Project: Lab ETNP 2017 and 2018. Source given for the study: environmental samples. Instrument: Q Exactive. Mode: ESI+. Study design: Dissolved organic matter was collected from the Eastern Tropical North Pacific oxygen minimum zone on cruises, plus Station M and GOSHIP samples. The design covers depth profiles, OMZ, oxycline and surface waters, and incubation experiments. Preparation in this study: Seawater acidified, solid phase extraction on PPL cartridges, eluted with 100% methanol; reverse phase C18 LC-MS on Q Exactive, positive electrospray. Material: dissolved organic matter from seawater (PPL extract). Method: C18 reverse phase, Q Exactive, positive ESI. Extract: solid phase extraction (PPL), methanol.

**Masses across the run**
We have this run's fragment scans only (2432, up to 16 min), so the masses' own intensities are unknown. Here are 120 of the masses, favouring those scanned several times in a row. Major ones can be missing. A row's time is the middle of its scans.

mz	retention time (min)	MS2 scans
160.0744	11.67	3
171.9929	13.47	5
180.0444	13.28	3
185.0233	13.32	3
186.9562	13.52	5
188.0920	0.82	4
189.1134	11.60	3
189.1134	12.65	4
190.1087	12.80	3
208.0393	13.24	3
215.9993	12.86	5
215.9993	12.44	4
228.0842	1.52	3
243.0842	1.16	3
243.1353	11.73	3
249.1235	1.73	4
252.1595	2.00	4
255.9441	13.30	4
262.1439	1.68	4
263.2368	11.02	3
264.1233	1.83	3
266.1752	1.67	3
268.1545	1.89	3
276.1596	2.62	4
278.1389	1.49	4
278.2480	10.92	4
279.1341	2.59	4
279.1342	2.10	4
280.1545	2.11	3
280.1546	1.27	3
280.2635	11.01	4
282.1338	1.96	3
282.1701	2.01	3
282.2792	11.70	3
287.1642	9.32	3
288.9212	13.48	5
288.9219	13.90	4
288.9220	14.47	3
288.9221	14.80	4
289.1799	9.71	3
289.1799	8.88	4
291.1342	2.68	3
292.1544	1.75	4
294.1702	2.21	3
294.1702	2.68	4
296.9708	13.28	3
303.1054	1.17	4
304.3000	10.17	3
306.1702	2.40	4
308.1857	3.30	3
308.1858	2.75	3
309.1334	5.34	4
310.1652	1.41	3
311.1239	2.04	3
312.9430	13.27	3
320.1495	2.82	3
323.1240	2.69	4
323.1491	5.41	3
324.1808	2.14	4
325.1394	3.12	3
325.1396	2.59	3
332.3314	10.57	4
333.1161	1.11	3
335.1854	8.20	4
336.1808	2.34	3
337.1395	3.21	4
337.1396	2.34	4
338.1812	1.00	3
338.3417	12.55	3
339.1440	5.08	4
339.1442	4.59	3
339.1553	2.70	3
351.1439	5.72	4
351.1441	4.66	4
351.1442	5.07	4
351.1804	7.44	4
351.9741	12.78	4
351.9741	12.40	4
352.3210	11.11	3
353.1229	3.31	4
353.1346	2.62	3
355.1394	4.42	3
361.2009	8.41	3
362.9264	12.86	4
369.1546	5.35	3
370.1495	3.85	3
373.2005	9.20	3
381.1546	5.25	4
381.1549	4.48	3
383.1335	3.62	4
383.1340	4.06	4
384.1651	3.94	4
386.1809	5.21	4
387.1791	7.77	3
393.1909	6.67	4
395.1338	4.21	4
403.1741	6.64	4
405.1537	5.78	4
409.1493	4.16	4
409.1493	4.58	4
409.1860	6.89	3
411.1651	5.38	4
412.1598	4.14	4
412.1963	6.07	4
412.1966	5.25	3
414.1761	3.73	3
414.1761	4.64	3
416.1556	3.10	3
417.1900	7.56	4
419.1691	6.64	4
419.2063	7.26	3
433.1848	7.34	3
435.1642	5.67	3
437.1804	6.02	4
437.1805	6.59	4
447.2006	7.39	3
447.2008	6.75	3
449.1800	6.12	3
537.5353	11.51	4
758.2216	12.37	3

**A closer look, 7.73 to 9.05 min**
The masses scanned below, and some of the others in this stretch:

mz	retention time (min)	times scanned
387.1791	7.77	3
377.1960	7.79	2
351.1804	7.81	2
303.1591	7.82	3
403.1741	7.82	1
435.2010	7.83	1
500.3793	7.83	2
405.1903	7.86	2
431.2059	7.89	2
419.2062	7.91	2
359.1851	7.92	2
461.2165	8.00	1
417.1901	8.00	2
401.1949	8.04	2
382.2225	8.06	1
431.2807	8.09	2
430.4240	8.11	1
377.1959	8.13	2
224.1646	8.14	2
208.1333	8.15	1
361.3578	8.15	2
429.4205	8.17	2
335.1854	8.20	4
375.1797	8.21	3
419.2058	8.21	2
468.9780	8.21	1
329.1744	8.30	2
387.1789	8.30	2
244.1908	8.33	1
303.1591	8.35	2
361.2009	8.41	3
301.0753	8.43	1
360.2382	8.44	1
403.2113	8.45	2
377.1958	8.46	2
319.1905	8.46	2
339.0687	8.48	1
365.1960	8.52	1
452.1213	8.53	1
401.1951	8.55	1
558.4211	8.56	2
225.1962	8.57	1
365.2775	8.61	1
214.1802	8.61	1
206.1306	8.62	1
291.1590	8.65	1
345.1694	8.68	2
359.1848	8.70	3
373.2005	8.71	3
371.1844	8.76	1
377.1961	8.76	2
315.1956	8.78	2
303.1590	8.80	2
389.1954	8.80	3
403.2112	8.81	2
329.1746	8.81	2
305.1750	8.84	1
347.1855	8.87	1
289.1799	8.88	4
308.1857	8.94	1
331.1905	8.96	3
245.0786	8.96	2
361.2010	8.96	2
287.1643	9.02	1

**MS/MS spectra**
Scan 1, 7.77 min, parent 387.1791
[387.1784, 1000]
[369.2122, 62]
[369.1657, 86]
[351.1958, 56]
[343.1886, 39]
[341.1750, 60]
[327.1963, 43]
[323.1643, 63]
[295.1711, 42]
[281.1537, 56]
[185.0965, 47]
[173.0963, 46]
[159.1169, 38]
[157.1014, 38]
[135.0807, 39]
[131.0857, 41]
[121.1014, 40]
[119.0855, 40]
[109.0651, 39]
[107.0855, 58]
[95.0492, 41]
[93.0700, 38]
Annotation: Best ion formula, uncertain: C22H27O6+. This scan alone may not settle the call. Estimated probability 0.87.
Peaks: m/z 93.0700 C7H9+; m/z 95.0492 C6H7O+; m/z 107.0855 C8H11+; m/z 109.0651 C7H9O+; m/z 119.0855 C9H11+; m/z 121.1014 C9H13+; m/z 131.0857 C10H11+; m/z 135.0807 C9H11O+; m/z 157.1014 C12H13+; m/z 159.1169 C12H15+; m/z 173.0963 C12H13O+; m/z 185.0965 C13H13O+; m/z 281.1537 C19H21O2+ (loss of C3H6O4); m/z 323.1643 C21H23O3+ (loss of CH2O2 + H2O); m/z 341.1750 C21H25O4+ (loss of CH2O2); m/z 387.1784 C22H27O6+ (precursor)

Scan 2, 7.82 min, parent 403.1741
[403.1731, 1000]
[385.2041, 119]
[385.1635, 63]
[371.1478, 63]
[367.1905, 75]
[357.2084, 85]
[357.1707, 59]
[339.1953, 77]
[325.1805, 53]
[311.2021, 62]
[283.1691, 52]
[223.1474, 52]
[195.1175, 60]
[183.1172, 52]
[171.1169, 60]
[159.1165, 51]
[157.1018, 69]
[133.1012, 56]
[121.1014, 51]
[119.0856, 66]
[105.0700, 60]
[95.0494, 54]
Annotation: Best ion formula, uncertain: C22H27O7+. This scan alone may not settle the call. Estimated probability 0.76.
Peaks: m/z 95.0494 C6H7O+; m/z 105.0700 C8H9+; m/z 119.0856 C9H11+; m/z 121.1014 C9H13+; m/z 133.1012 C10H13+; m/z 157.1018 C12H13+; m/z 159.1165 C12H15+; m/z 171.1169 C13H15+; m/z 183.1172 C14H15+; m/z 195.1175 C15H15+; m/z 223.1474 C17H19+ (loss of C5H8O7); m/z 283.1691 C19H23O2+ (loss of C3H4O5); m/z 325.1805 C21H25O3+ (loss of CH2O4); m/z 357.1707 C21H25O5+ (loss of CH2O2); m/z 403.1731 C22H27O7+ (precursor)

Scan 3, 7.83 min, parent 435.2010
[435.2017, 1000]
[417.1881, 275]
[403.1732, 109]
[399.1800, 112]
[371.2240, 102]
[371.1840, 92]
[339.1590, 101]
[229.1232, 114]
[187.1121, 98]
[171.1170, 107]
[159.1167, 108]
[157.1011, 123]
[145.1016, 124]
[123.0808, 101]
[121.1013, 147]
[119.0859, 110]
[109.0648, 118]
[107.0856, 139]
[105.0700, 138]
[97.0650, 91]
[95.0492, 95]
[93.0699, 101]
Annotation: Best ion formula, uncertain: C23H31O8+. Estimated probability 0.81.
Peaks: m/z 93.0699 C7H9+; m/z 95.0492 C6H7O+; m/z 97.0650 C6H9O+; m/z 105.0700 C8H9+; m/z 107.0856 C8H11+; m/z 109.0648 C7H9O+; m/z 119.0859 C9H11+; m/z 121.1013 C9H13+; m/z 123.0808 C8H11O+; m/z 145.1016 C11H13+; m/z 157.1011 C12H13+; m/z 159.1167 C12H15+; m/z 171.1170 C13H15+; m/z 187.1121 C13H15O+; m/z 229.1232 C15H17O2+; m/z 339.1590 C21H23O4+; m/z 399.1800 C23H27O6+ (loss of 2 H2O); m/z 435.2017 C23H31O8+ (precursor)

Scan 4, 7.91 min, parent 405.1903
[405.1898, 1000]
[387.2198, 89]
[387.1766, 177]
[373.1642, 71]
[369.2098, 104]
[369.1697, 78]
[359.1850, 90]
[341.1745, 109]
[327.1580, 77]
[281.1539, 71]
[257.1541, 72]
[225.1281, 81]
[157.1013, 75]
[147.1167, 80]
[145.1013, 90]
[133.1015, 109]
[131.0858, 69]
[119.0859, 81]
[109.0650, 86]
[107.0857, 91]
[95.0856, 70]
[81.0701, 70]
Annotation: Ion C22H29O7+, likely [M+H]+ of C22H28O7; structure open. Estimated probability 0.86.
Peaks: m/z 81.0701 C6H9+; m/z 95.0856 C7H11+; m/z 107.0857 C8H11+; m/z 109.0650 C7H9O+; m/z 119.0859 C9H11+; m/z 131.0858 C10H11+; m/z 133.1015 C10H13+; m/z 145.1013 C11H13+; m/z 147.1167 C11H15+; m/z 157.1013 C12H13+; m/z 225.1281 C16H17O+ (loss of C6H12O6); m/z 257.1541 C17H21O2+ (loss of C5H8O5); m/z 281.1539 C19H21O2+ (loss of C3H8O5); m/z 341.1745 C21H25O4+ (loss of CH2O2 + H2O); m/z 359.1850 C21H27O5+ (loss of CH2O2); m/z 369.1697 C22H25O5+ (loss of 2 H2O); m/z 373.1642 C21H25O6+ (loss of CH4O); m/z 405.1898 C22H29O7+ (precursor)

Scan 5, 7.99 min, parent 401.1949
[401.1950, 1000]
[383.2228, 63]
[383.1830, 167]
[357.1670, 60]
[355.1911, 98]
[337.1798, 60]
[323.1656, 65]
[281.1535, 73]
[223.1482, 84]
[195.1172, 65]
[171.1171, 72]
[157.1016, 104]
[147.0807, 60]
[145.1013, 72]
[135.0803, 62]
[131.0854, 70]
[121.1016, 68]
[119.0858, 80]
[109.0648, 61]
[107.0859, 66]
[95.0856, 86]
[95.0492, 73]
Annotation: Ion C23H29O6+, likely [M+H]+ of C23H28O6; structure open. This scan alone may not settle the call. Estimated probability 0.75.
Peaks: m/z 95.0492 C6H7O+; m/z 95.0856 C7H11+; m/z 107.0859 C8H11+; m/z 109.0648 C7H9O+; m/z 119.0858 C9H11+; m/z 121.1016 C9H13+; m/z 131.0854 C10H11+; m/z 135.0803 C9H11O+; m/z 145.1013 C11H13+; m/z 147.0807 C10H11O+; m/z 157.1016 C12H13+; m/z 171.1171 C13H15+; m/z 195.1172 C15H15+; m/z 223.1482 C17H19+ (loss of C6H10O6); m/z 281.1535 C19H21O2+ (loss of C4H8O4); m/z 337.1798 C22H25O3+ (loss of CH2O2 + H2O); m/z 355.1911 C22H27O4+ (loss of CH2O2); m/z 401.1950 C23H29O6+ (precursor)
Candidates for C23H28O6 [M+H]+, with the chance of each: CC12CCC(=O)C=C1CC(C(=O)O)C1C3CCC4(CCC(=O)O4)C3(C)CC3OC312 0.21; CC12CC3OC34C(C3CC5(CC(=O)CCC54C)OC3=O)C1CCC21CCC(=O)O1 0.12; CC12CCC(=O)C=C1CC(C(=O)O)C1C2C(=O)CC2(C)C1CCC21CCC(=O)O1 0.06; CC12CCC(=O)C=C1C(O)C1C(=O)OC23CCC2(C)C(CCC24CCC(=O)O4)C13 0.03; CC12CCC(=O)C=C1CC(C(=O)O)C1C2=CC(O)C2(C)C1CCC21CCC(=O)O1 0.03; none of these 0.55

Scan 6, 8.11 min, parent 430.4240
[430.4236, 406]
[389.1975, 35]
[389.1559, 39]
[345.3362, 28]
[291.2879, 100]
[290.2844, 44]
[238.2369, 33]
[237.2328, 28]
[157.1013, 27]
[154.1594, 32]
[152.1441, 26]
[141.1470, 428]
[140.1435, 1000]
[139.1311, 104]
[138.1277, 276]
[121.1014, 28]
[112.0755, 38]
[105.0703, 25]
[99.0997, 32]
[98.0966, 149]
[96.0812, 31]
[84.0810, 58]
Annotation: Ion C29H53N2+, likely [M+H]+ of C29H52N2; structure open. The selected precursor is its M+1 isotope peak. Estimated probability 0.85.

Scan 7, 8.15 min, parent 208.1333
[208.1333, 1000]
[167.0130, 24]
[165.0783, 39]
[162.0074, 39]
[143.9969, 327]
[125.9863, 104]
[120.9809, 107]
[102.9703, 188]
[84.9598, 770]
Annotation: Best ion formula, uncertain: C12H18NO2+. Much of the strong signal is not assigned to this ion.

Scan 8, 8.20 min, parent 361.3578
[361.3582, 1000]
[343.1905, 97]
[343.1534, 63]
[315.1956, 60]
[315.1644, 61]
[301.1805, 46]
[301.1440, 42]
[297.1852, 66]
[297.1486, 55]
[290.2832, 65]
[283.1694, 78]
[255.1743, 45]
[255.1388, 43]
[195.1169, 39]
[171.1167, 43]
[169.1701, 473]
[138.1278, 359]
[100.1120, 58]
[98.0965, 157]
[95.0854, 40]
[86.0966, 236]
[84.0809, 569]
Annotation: Best ion formula, uncertain: C24H45N2+. This spectrum alone may not be enough to confirm it. Estimated probability 0.51.
Peaks: m/z 84.0809 C5H10N+; m/z 86.0966 C5H12N+; m/z 95.0854 C7H11+; m/z 98.0965 C6H12N+; m/z 100.1120 C6H14N+; m/z 138.1278 C9H16N+; m/z 169.1701 C10H21N2+ (loss of C14H24); m/z 171.1167 C13H15+; m/z 361.3582 C24H45N2+ (precursor)

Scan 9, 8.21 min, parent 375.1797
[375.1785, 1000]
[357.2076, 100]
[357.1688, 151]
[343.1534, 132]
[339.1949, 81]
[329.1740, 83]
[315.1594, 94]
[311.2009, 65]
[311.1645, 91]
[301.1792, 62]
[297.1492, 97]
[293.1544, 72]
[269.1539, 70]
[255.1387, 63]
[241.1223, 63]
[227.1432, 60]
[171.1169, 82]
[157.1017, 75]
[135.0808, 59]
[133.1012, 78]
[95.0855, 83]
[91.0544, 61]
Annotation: Best ion formula, uncertain: C21H27O6+. Estimated probability 0.81.
Peaks: m/z 91.0544 C7H7+; m/z 95.0855 C7H11+; m/z 133.1012 C10H13+; m/z 135.0808 C9H11O+; m/z 157.1017 C12H13+; m/z 171.1169 C13H15+; m/z 227.1432 C16H19O+ (loss of C5H8O5); m/z 241.1223 C16H17O2+ (loss of C5H10O4); m/z 255.1387 C17H19O2+ (loss of C4H8O4); m/z 269.1539 C18H21O2+ (loss of C3H6O4); m/z 293.1544 C20H21O2+; m/z 297.1492 C19H21O3+ (loss of C2H6O3); m/z 301.1792 C19H25O3+ (loss of C2H2O3); m/z 311.1645 C20H23O3+ (loss of CH2O2 + H2O); m/z 315.1594 C19H23O4+ (loss of C2H4O2); m/z 343.1534 C20H23O5+ (loss of CH4O); m/z 375.1785 C21H27O6+ (precursor)

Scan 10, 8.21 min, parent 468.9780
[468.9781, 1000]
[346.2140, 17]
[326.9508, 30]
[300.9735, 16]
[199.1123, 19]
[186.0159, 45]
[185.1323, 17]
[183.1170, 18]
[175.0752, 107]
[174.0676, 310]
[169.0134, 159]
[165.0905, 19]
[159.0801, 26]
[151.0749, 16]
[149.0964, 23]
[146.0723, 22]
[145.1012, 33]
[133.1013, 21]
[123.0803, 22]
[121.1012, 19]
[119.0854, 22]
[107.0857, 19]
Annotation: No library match. No confident formula. Low-mass fragments fit 159.0801 C11H11O+, 149.0964 C10H13O+, 145.1012 C11H13+, 133.1013 C10H13+, 123.0803 C8H11O+, 121.1012 C9H13+, 119.0854 C9H11+, 107.0857 C8H11+.

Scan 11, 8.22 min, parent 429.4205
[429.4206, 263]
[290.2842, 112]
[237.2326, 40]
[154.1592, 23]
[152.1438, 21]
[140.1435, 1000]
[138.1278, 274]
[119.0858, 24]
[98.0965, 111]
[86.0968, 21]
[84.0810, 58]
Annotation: Tentatively CC(C)=CCNCCCCN(CC=C(C)C)CC1C(C)=CCC2C(C)(C)CCCC12C or a related isomer (C29H52N2, [M+H]+). Estimated probability 0.51.
Peaks: m/z 84.0810 C5H10N+; m/z 98.0965 C6H12N+; m/z 138.1278 C9H16N+; m/z 140.1435 C9H18N+; m/z 237.2326 C15H29N2+ (loss of C14H24); m/z 290.2842 C20H36N+ (loss of C9H17N); m/z 429.4206 C29H53N2+ (precursor)
Candidates for C29H52N2 [M+H]+, with the chance of each: CC(C)=CCNCCCCN(CC=C(C)C)CC1C(C)=CCC2C(C)(C)CCCC12C 0.43; none of these 0.57

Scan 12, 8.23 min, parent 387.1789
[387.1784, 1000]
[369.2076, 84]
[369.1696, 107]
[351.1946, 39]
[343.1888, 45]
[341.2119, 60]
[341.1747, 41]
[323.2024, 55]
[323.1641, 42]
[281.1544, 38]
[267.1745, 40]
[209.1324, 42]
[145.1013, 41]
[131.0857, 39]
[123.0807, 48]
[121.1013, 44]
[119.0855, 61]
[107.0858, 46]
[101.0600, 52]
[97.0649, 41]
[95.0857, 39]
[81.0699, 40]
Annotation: Ion C20H28NaO6+, likely [M+Na]+ of C20H28O6; structure open. This scan alone may not settle the call. Estimated probability 0.75.
Peaks: m/z 81.0699 C6H9+; m/z 95.0857 C7H11+; m/z 97.0649 C6H9O+; m/z 101.0600 C5H9O2+; m/z 107.0858 C8H11+; m/z 119.0855 C9H11+; m/z 121.1013 C9H13+; m/z 123.0807 C8H11O+; m/z 131.0857 C10H11+; m/z 145.1013 C11H13+; m/z 209.1324 C16H17+; m/z 267.1745 C19H23O+; m/z 281.1544 C19H21O2+; m/z 343.1888 C19H28NaO4+ (loss of CO2); m/z 387.1784 C20H28NaO6+ (precursor)

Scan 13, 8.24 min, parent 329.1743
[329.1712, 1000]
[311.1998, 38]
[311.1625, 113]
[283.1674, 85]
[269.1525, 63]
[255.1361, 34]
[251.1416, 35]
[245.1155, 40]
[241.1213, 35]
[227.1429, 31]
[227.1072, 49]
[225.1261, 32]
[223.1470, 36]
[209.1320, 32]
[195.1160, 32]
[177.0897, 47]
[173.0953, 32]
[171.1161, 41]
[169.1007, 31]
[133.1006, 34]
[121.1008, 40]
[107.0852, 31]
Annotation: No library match. No confident formula. Neutral losses: C2H4O2 to 269.1525. Low-mass fragments fit 107.0852 C8H11+.

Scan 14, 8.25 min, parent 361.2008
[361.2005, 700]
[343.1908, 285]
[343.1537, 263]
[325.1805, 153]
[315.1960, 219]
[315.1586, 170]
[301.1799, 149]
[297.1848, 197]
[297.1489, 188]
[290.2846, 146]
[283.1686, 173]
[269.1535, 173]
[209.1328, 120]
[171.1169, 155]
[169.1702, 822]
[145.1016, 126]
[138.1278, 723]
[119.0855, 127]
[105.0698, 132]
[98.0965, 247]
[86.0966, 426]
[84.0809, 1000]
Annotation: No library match. No confident formula. Neutral losses: H2O to 343.1908, CH2O2 to 315.1960, C2H6O to 315.1586, CH2O2 + H2O to 297.1848. Low-mass fragments fit 171.1169 C13H15+, 169.1702 C10H21N2+, 145.1016 C11H13+, 138.1278 C9H16N+, 119.0855 C9H11+, 105.0698 C8H9+, 98.0965 C6H12N+, 86.0966 C5H12N+, 84.0809 C5H10N+. Commonly read as 86.0966 (leucine or isoleucine immonium), 84.0809 (lysine or pipecolate immonium), though other structures fit.

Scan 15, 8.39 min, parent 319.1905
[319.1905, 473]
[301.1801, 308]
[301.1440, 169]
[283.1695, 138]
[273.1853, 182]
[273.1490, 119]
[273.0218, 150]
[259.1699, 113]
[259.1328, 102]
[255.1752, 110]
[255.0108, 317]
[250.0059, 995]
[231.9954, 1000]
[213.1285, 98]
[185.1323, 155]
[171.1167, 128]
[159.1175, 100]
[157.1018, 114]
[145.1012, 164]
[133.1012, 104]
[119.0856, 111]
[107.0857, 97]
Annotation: Ion formula C19H27O4+; adduct and structure open.

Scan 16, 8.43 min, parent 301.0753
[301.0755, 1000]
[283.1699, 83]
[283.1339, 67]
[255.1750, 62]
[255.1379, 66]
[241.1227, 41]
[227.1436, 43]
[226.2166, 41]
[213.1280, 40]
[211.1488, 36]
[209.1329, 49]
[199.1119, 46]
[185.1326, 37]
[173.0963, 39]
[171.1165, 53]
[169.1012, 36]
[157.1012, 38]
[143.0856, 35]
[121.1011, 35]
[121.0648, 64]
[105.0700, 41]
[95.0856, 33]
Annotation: Reads as calcium adduct ion (CaC12H20NO3Cl+). Estimated probability 0.50.

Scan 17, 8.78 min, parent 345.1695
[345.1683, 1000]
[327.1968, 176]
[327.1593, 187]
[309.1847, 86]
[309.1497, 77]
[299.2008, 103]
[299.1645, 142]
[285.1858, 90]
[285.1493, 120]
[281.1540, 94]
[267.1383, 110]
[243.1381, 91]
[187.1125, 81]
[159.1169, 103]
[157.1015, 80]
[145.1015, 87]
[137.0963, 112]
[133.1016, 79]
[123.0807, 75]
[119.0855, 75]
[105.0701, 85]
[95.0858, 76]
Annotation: Ion formula C20H25O5+; adduct and structure open. Estimated probability 1.00.
Peaks: m/z 95.0858 C7H11+; m/z 105.0701 C8H9+; m/z 119.0855 C9H11+; m/z 123.0807 C8H11O+; m/z 133.1016 C10H13+; m/z 137.0963 C9H13O+; m/z 145.1015 C11H13+; m/z 157.1015 C12H13+ (loss of C8H12O5); m/z 159.1169 C12H15+ (loss of C8H10O5); m/z 187.1125 C13H15O+ (loss of C7H10O4); m/z 243.1381 C16H19O2+ (loss of C4H6O3); m/z 267.1383 C18H19O2+ (loss of C2H6O3); m/z 281.1540 C19H21O2+ (loss of CH2O2 + H2O); m/z 285.1493 C18H21O3+ (loss of C2H4O2); m/z 299.1645 C19H23O3+ (loss of CH2O2); m/z 309.1497 C20H21O3+ (loss of 2 H2O); m/z 327.1593 C20H23O4+ (loss of H2O); m/z 345.1683 C20H25O5+ (precursor)

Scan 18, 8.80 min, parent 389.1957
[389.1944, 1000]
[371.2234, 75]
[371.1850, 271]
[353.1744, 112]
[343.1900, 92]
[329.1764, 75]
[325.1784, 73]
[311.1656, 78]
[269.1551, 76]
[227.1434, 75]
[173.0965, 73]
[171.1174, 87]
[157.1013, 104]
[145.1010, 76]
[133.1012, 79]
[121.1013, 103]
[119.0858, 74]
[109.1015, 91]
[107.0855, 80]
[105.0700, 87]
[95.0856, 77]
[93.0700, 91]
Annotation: Ion formula C22H29O6+; adduct and structure open. Estimated probability 1.00.
Peaks: m/z 93.0700 C7H9+; m/z 95.0856 C7H11+; m/z 105.0700 C8H9+; m/z 107.0855 C8H11+; m/z 109.1015 C8H13+; m/z 119.0858 C9H11+; m/z 121.1013 C9H13+; m/z 133.1012 C10H13+; m/z 145.1010 C11H13+; m/z 157.1013 C12H13+; m/z 171.1174 C13H15+; m/z 173.0965 C12H13O+; m/z 227.1434 C16H19O+ (loss of C6H10O5); m/z 343.1900 C21H27O4+ (loss of CH2O2); m/z 353.1744 C22H25O4+ (loss of 2 H2O); m/z 371.1850 C22H27O5+ (loss of H2O); m/z 389.1944 C22H29O6+ (precursor)

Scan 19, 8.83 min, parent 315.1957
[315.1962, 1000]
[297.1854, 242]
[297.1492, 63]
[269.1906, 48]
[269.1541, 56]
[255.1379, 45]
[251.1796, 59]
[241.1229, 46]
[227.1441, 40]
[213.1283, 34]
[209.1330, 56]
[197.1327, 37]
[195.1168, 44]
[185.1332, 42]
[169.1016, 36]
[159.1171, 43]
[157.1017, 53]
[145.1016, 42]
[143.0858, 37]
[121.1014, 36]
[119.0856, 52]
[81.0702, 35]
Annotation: Ion formula C20H27O3+; adduct and structure open. Estimated probability 1.00.
Peaks: m/z 81.0702 C6H9+; m/z 119.0856 C9H11+ (loss of C11H16O3); m/z 121.1014 C9H13+ (loss of C11H14O3); m/z 143.0858 C11H11+ (loss of C9H16O3); m/z 145.1016 C11H13+ (loss of C9H14O3); m/z 157.1017 C12H13+ (loss of C8H14O3); m/z 159.1171 C12H15+ (loss of C8H12O3); m/z 169.1016 C13H13+ (loss of C7H14O3); m/z 185.1332 C14H17+ (loss of C6H10O3); m/z 195.1168 C15H15+ (loss of C5H12O3); m/z 197.1327 C15H17+ (loss of C5H10O3); m/z 209.1330 C16H17+ (loss of C4H10O3); m/z 213.1283 C15H17O+ (loss of C5H10O2); m/z 227.1441 C16H19O+ (loss of C4H8O2); m/z 241.1229 C16H17O2+ (loss of C4H10O); m/z 251.1796 C19H23+ (loss of CH2O2 + H2O); m/z 255.1379 C17H19O2+ (loss of C3H8O); m/z 269.1541 C18H21O2+ (loss of C2H6O); m/z 269.1906 C19H25O+ (loss of CH2O2); m/z 297.1854 C20H25O2+ (loss of H2O); m/z 315.1962 C20H27O3+ (precursor)

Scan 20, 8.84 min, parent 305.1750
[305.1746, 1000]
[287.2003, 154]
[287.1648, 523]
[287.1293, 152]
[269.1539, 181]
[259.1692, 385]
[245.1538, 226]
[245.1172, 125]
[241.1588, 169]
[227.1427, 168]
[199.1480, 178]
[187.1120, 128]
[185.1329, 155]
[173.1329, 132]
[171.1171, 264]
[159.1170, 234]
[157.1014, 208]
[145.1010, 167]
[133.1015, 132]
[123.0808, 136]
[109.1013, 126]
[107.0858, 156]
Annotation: Ion formula C18H25O4+; adduct and structure open. Estimated probability 1.00.
Peaks: m/z 107.0858 C8H11+ (loss of C10H14O4); m/z 109.1013 C8H13+ (loss of C10H12O4); m/z 123.0808 C8H11O+ (loss of C10H14O3); m/z 133.1015 C10H13+ (loss of C8H12O4); m/z 145.1010 C11H13+ (loss of C7H12O4); m/z 157.1014 C12H13+ (loss of C6H12O4); m/z 159.1170 C12H15+ (loss of C6H10O4); m/z 171.1171 C13H15+ (loss of C5H10O4); m/z 173.1329 C13H17+ (loss of C5H8O4); m/z 185.1329 C14H17+ (loss of C4H8O4); m/z 187.1120 C13H15O+ (loss of C5H10O3); m/z 199.1480 C15H19+ (loss of C3H6O4); m/z 227.1427 C16H19O+ (loss of C2H6O3); m/z 241.1588 C17H21O+ (loss of CH2O2 + H2O); m/z 245.1172 C15H17O3+ (loss of C3H8O); m/z 245.1538 C16H21O2+ (loss of C2H4O2); m/z 259.1692 C17H23O2+ (loss of CH2O2); m/z 269.1539 C18H21O2+ (loss of 2 H2O); m/z 287.1648 C18H23O3+ (loss of H2O); m/z 305.1746 C18H25O4+ (precursor)

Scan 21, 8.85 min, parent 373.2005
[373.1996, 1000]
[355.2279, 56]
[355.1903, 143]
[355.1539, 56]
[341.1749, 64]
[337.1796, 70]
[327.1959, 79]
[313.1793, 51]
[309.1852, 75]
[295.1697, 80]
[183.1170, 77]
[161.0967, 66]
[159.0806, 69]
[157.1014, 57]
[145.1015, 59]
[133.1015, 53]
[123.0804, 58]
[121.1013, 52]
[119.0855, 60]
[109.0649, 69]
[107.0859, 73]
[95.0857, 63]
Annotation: Ion formula C22H29O5+; adduct and structure open. Estimated probability 1.00.
Peaks: m/z 95.0857 C7H11+; m/z 107.0859 C8H11+; m/z 109.0649 C7H9O+; m/z 119.0855 C9H11+; m/z 121.1013 C9H13+; m/z 123.0804 C8H11O+; m/z 133.1015 C10H13+; m/z 145.1015 C11H13+; m/z 157.1014 C12H13+; m/z 159.0806 C11H11O+; m/z 161.0967 C11H13O+; m/z 183.1170 C14H15+ (loss of C8H14O5); m/z 295.1697 C20H23O2+ (loss of C2H6O3); m/z 309.1852 C21H25O2+ (loss of CH2O2 + H2O); m/z 313.1793 C20H25O3+ (loss of C2H4O2); m/z 327.1959 C21H27O3+ (loss of CH2O2); m/z 337.1796 C22H25O3+ (loss of 2 H2O); m/z 341.1749 C21H25O4+ (loss of CH4O); m/z 355.1903 C22H27O4+ (loss of H2O); m/z 373.1996 C22H29O5+ (precursor)

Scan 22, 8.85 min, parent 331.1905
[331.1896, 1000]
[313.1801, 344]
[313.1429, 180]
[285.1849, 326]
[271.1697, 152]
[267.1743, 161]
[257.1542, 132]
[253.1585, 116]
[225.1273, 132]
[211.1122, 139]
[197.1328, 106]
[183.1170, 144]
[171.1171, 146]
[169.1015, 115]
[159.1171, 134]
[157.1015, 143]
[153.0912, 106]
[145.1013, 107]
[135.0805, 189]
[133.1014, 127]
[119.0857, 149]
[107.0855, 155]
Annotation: Ion formula C20H27O4+; adduct and structure open. Estimated probability 0.99.
Peaks: m/z 107.0855 C8H11+; m/z 119.0857 C9H11+; m/z 133.1014 C10H13+ (loss of C10H14O4); m/z 135.0805 C9H11O+ (loss of C11H16O3); m/z 145.1013 C11H13+ (loss of C9H14O4); m/z 153.0912 C9H13O2+ (loss of C11H14O2); m/z 157.1015 C12H13+ (loss of C8H14O4); m/z 159.1171 C12H15+ (loss of C8H12O4); m/z 169.1015 C13H13+ (loss of C7H14O4); m/z 171.1171 C13H15+ (loss of C7H12O4); m/z 183.1170 C14H15+ (loss of C6H12O4); m/z 197.1328 C15H17+ (loss of C5H10O4); m/z 211.1122 C15H15O+ (loss of C5H12O3); m/z 225.1273 C16H17O+ (loss of C4H10O3); m/z 253.1585 C18H21O+ (loss of C2H6O3); m/z 257.1542 C17H21O2+ (loss of C3H6O2); m/z 267.1743 C19H23O+ (loss of CH2O2 + H2O); m/z 271.1697 C18H23O2+ (loss of C2H4O2); m/z 285.1849 C19H25O2+ (loss of CH2O2); m/z 313.1801 C20H25O3+ (loss of H2O); m/z 331.1896 C20H27O4+ (precursor)

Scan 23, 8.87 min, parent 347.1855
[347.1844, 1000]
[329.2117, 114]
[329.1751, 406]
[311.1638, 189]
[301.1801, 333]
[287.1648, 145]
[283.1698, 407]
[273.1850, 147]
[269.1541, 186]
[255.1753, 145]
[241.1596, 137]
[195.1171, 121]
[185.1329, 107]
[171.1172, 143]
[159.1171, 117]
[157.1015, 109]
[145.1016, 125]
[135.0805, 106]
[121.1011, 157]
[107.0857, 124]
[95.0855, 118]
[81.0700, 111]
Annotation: Ion formula C20H27O5+; adduct and structure open. Estimated probability 1.00.
Peaks: m/z 81.0700 C6H9+; m/z 95.0855 C7H11+; m/z 107.0857 C8H11+; m/z 121.1011 C9H13+; m/z 135.0805 C9H11O+; m/z 145.1016 C11H13+; m/z 157.1015 C12H13+ (loss of C8H14O5); m/z 159.1171 C12H15+ (loss of C8H12O5); m/z 171.1172 C13H15+ (loss of C7H12O5); m/z 185.1329 C14H17+ (loss of C6H10O5); m/z 195.1171 C15H15+ (loss of C5H12O5); m/z 241.1596 C17H21O+ (loss of C3H6O4); m/z 255.1753 C18H23O+ (loss of C2H4O4); m/z 269.1541 C18H21O2+ (loss of C2H6O3); m/z 273.1850 C18H25O2+ (loss of C2H2O3); m/z 283.1698 C19H23O2+ (loss of CH2O2 + H2O); m/z 287.1648 C18H23O3+ (loss of C2H4O2); m/z 301.1801 C19H25O3+ (loss of CH2O2); m/z 311.1638 C20H23O3+ (loss of 2 H2O); m/z 329.1751 C20H25O4+ (loss of H2O); m/z 347.1844 C20H27O5+ (precursor)

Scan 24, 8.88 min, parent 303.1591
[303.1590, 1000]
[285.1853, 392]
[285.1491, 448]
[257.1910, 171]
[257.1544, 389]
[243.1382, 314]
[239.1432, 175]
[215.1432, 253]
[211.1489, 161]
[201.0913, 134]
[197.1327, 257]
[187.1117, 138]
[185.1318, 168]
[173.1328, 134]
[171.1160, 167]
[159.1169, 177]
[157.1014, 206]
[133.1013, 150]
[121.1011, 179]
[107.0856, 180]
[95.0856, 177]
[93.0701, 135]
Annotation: Ion formula C18H23O4+; adduct and structure open. Estimated probability 1.00.
Peaks: m/z 93.0701 C7H9+; m/z 95.0856 C7H11+; m/z 107.0856 C8H11+ (loss of C10H12O4); m/z 121.1011 C9H13+ (loss of C9H10O4); m/z 133.1013 C10H13+ (loss of C8H10O4); m/z 157.1014 C12H13+ (loss of C6H10O4); m/z 159.1169 C12H15+ (loss of C6H8O4); m/z 171.1160 C13H15+ (loss of C5H8O4); m/z 173.1328 C13H17+ (loss of C5H6O4); m/z 185.1318 C14H17+ (loss of C4H6O4); m/z 187.1117 C13H15O+ (loss of C5H8O3); m/z 197.1327 C15H17+ (loss of C3H6O4); m/z 201.0913 C13H13O2+ (loss of C5H10O2); m/z 211.1489 C16H19+ (loss of C2H4O4); m/z 215.1432 C15H19O+ (loss of C3H4O3); m/z 239.1432 C17H19O+ (loss of CH2O2 + H2O); m/z 243.1382 C16H19O2+ (loss of C2H4O2); m/z 257.1544 C17H21O2+ (loss of CH2O2); m/z 285.1491 C18H21O3+ (loss of H2O); m/z 303.1590 C18H23O4+ (precursor)

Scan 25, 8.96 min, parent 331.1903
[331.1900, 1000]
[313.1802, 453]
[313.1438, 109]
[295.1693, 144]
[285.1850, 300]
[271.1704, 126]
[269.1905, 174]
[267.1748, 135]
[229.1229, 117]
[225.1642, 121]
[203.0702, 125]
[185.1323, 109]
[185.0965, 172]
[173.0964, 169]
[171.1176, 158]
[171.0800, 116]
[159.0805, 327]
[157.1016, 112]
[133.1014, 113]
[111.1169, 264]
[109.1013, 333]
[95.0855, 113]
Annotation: Ion formula C20H27O4+; adduct and structure open. Estimated probability 1.00.
Peaks: m/z 95.0855 C7H11+; m/z 109.1013 C8H13+; m/z 111.1169 C8H15+; m/z 133.1014 C10H13+ (loss of C10H14O4); m/z 157.1016 C12H13+ (loss of C8H14O4); m/z 159.0805 C11H11O+ (loss of C9H16O3); m/z 171.0800 C12H11O+ (loss of C8H16O3); m/z 171.1176 C13H15+ (loss of C7H12O4); m/z 173.0964 C12H13O+ (loss of C8H14O3); m/z 185.0965 C13H13O+ (loss of C7H14O3); m/z 185.1323 C14H17+ (loss of C6H10O4); m/z 203.0702 C12H11O3+ (loss of C8H16O); m/z 225.1642 C17H21+ (loss of C3H6O4); m/z 229.1229 C15H17O2+ (loss of C5H10O2); m/z 267.1748 C19H23O+ (loss of CH2O2 + H2O); m/z 269.1905 C19H25O+ (loss of CH2O3); m/z 271.1704 C18H23O2+ (loss of C2H4O2); m/z 285.1850 C19H25O2+ (loss of CH2O2); m/z 295.1693 C20H23O2+ (loss of 2 H2O); m/z 313.1802 C20H25O3+ (loss of H2O); m/z 331.1900 C20H27O4+ (precursor)

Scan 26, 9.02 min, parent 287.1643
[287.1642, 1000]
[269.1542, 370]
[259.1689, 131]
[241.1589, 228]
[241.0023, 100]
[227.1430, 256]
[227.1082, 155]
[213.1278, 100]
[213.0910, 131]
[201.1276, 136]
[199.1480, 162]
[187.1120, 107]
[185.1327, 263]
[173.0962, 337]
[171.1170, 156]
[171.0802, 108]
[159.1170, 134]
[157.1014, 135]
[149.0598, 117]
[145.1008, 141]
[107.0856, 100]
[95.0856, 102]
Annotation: Ion formula C18H23O3+; adduct and structure open. Estimated probability 1.00.
Peaks: m/z 95.0856 C7H11+ (loss of C11H12O3); m/z 107.0856 C8H11+ (loss of C10H12O3); m/z 145.1008 C11H13+ (loss of C7H10O3); m/z 149.0598 C9H9O2+ (loss of C9H14O); m/z 157.1014 C12H13+ (loss of C6H10O3); m/z 159.1170 C12H15+ (loss of C6H8O3); m/z 171.0802 C12H11O+ (loss of C6H12O2); m/z 171.1170 C13H15+ (loss of C5H8O3); m/z 173.0962 C12H13O+ (loss of C6H10O2); m/z 185.1327 C14H17+ (loss of C4H6O3); m/z 187.1120 C13H15O+ (loss of C5H8O2); m/z 199.1480 C15H19+ (loss of C3H4O3); m/z 201.1276 C14H17O+ (loss of C4H6O2); m/z 213.0910 C14H13O2+ (loss of C4H10O); m/z 213.1278 C15H17O+ (loss of C3H6O2); m/z 227.1430 C16H19O+ (loss of C2H4O2); m/z 241.1589 C17H21O+ (loss of CH2O2); m/z 259.1689 C17H23O2+ (loss of CO); m/z 269.1542 C18H21O2+ (loss of H2O); m/z 287.1642 C18H23O3+ (precursor)

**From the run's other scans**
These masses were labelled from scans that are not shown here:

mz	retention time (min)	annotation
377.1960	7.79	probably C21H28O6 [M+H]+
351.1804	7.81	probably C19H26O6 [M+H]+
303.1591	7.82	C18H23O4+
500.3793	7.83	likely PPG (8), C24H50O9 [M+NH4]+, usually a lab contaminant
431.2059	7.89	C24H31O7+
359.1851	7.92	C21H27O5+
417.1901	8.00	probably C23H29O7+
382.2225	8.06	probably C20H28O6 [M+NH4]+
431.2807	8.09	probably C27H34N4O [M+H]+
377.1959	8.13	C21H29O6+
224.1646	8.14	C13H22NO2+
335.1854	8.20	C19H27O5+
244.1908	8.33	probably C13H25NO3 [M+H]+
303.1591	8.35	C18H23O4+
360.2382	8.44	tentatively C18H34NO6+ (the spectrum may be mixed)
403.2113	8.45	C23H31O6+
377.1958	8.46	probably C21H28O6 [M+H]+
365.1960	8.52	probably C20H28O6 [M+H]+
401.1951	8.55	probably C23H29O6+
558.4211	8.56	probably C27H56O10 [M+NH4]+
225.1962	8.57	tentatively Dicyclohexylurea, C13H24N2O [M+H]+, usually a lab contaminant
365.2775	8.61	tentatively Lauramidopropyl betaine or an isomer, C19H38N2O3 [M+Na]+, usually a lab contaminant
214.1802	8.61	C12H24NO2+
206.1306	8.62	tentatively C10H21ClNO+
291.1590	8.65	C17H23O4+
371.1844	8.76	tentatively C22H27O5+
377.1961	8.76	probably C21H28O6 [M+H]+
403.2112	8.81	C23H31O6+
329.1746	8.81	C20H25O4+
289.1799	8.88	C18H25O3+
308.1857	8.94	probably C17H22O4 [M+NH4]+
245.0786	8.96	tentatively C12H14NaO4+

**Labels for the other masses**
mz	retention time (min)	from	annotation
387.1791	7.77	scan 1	tentatively C22H27O6+
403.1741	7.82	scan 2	tentatively C22H27O7+
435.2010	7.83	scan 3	tentatively C23H31O8+
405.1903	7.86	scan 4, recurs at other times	probably C22H28O7 [M+H]+ (perhaps background, or a peak's tail)
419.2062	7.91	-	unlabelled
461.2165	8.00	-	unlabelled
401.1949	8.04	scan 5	probably C23H28O6 [M+H]+
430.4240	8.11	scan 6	perhaps an isotope peak of C29H53N2+
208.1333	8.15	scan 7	tentatively C12H18NO2+ (the spectrum may be mixed)
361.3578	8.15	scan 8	tentatively C24H45N2+
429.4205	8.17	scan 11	tentatively CC(C)=CCNCCCCN(CC=C(C)C)CC1C(C)=CCC2C(C)(C)CCCC12C or an isomer, C29H52N2 [M+H]+
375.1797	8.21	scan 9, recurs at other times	tentatively C21H27O6+ (perhaps background, or a peak's tail)
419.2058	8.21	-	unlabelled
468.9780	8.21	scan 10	unlabelled
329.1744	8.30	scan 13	unlabelled
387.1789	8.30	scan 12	probably C20H28O6 [M+Na]+
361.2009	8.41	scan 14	unlabelled
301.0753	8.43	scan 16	probably a calcium adduct ion
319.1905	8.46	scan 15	probably C19H27O4+
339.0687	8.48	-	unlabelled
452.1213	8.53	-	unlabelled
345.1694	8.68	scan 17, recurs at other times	C20H25O5+ (perhaps background, or a peak's tail)
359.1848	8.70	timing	probably [M+H-H2O]+ of the molecule that gives 377.1961 (C21H28O6)
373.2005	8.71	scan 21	C22H29O5+
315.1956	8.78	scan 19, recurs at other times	C20H27O3+ (perhaps background, or a peak's tail)
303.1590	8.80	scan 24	C18H23O4+
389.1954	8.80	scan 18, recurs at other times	C22H29O6+ (perhaps background, or a peak's tail)
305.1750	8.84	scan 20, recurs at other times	C18H25O4+ (perhaps background, or a peak's tail)
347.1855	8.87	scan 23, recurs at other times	C20H27O5+ (perhaps background, or a peak's tail)
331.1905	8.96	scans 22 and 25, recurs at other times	C20H27O4+ (perhaps background, or a peak's tail)
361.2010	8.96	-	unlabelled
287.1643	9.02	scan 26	C18H23O3+

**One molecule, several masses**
- At 8.76 min, 2 masses probably come from one molecule, C21H28O6: 377.1961 [M+H]+ and 359.1848 [M+H-H2O]+.